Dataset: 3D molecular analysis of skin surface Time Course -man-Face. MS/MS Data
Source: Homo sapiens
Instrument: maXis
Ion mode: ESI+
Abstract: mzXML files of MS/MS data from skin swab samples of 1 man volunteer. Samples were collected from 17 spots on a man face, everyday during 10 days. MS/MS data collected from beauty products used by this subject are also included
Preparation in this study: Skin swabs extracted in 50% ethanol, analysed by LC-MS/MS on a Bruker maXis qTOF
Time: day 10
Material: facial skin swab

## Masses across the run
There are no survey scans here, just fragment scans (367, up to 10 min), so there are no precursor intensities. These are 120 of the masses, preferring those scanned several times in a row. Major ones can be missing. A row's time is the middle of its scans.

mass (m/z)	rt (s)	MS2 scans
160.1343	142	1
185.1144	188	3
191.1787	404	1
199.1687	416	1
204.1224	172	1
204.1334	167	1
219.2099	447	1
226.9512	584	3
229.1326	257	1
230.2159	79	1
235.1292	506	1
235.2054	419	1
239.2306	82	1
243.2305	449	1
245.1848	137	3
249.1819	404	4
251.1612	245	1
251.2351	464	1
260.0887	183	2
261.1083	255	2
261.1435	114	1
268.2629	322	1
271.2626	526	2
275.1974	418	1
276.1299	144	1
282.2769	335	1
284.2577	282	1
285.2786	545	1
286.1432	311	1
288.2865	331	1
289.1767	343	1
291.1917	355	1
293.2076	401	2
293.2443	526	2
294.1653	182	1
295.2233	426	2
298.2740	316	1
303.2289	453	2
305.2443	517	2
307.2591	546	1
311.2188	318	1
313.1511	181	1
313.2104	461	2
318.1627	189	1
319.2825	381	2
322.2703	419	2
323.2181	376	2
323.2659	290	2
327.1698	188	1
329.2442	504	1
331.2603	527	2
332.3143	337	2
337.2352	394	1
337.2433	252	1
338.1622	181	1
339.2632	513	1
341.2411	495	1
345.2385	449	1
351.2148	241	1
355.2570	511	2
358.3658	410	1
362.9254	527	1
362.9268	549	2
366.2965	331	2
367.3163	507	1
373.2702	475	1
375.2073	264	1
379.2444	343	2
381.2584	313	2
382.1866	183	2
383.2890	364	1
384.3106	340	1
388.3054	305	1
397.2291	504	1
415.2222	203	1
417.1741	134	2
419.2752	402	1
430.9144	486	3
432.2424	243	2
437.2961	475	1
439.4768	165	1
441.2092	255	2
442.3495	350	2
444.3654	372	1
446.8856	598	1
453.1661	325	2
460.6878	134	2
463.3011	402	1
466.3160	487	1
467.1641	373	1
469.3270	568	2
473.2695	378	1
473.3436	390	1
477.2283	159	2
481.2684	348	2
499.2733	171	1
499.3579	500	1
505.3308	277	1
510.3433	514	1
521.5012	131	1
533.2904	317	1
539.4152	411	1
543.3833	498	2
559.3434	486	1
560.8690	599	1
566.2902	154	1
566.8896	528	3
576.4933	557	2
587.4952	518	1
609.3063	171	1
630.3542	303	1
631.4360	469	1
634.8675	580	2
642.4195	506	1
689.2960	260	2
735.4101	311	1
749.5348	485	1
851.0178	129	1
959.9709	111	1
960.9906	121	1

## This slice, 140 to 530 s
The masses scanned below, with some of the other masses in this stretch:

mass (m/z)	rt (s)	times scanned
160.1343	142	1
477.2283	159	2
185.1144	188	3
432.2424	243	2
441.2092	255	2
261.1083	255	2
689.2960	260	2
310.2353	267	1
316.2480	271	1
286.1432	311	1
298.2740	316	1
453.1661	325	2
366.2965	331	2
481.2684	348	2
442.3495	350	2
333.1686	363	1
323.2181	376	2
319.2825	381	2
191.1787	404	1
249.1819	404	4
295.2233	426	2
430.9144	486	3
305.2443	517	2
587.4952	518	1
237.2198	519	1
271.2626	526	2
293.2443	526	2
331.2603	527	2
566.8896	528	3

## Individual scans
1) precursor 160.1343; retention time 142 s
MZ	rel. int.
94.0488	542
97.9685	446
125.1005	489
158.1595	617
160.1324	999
Best ion formula, uncertain: C8H18NO2+. A better scan would help confirm this. Some main peaks are unassigned, so the spectrum may be mixed.

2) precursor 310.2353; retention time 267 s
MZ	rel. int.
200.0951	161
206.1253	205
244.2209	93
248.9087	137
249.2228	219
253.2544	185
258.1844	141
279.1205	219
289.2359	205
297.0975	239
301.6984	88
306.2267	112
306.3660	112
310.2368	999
Best ion formula, uncertain: C16H33NNaO3+. Another ion of the same compound would help confirm this.

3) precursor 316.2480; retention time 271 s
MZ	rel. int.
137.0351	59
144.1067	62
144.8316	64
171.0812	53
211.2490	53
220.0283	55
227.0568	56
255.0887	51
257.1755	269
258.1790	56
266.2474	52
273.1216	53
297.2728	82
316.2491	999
Best ion formula, uncertain: C17H34NO4+.

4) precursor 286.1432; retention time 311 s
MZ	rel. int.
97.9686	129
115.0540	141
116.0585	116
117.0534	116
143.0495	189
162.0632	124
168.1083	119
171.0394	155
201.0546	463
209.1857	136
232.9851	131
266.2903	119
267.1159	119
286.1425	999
Tentatively Piperine, O=C(C=CC=Cc1ccc2c(c1)OCO2)N1CCCCC1 (C17H19NO3, [M+H]+).

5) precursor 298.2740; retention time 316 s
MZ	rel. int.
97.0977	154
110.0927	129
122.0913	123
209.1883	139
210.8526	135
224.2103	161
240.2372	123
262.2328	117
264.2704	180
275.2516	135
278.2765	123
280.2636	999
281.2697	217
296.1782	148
Ion formula C18H36NO2+; adduct and structure open.

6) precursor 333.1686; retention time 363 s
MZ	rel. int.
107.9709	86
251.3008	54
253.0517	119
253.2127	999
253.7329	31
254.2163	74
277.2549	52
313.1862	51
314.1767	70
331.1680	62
Tentatively C12-ae1s (tentative), CCCCCCCCCCCCOCCOS(=O)(=O)O or a related isomer (C14H30O5S, [M+Na]+).
Peaks:
  253.2127 = C14H30NaO2+ (SO3 lost)

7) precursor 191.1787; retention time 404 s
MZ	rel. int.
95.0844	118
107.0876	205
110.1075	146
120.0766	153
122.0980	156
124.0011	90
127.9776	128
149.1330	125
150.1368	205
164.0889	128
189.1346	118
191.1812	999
Best ion formula, uncertain: C14H23+. Another ion of the same compound would help confirm this.

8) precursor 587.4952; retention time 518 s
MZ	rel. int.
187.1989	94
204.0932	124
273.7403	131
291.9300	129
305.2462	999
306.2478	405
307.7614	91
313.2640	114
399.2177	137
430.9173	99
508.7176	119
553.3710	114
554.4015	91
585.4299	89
Best ion formula, uncertain: C36H68NaO4+. Another ion of the same compound would help confirm this.

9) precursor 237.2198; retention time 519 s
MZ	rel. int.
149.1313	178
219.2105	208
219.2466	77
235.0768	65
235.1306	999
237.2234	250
Best ion formula, uncertain: C16H29O+.

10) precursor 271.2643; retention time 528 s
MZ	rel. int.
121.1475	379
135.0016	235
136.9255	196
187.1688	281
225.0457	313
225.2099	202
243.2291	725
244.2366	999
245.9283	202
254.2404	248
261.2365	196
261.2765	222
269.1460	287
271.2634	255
Best ion formula, uncertain: C17H35O2+. A better scan would help confirm this. Some main peaks are unassigned, so the spectrum may be mixed.

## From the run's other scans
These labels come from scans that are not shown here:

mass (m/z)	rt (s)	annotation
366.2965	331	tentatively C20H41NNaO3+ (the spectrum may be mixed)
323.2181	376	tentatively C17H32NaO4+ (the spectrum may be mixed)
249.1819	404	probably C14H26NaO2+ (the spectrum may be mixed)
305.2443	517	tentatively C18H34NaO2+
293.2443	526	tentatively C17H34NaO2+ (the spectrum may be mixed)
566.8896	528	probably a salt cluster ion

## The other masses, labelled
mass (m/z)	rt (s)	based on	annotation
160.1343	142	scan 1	tentatively C8H18NO2+ (the spectrum may be mixed)
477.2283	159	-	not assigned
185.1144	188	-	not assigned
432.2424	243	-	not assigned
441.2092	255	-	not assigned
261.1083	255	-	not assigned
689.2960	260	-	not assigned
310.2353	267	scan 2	tentatively C16H33NNaO3+
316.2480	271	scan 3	tentatively C17H34NO4+
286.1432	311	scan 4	tentatively Piperine, C17H19NO3 [M+H]+
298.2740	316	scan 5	probably C18H36NO2+
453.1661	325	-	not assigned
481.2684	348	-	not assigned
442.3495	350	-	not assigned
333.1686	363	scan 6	tentatively C12-ae1s (tentative) or an isomer, C14H30O5S [M+Na]+, usually a lab contaminant
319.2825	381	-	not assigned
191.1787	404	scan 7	tentatively C14H23+
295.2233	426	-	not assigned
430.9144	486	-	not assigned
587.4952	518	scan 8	tentatively C36H68NaO4+
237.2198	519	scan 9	tentatively C16H29O+
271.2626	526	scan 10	tentatively C17H35O2+ (the spectrum may be mixed)
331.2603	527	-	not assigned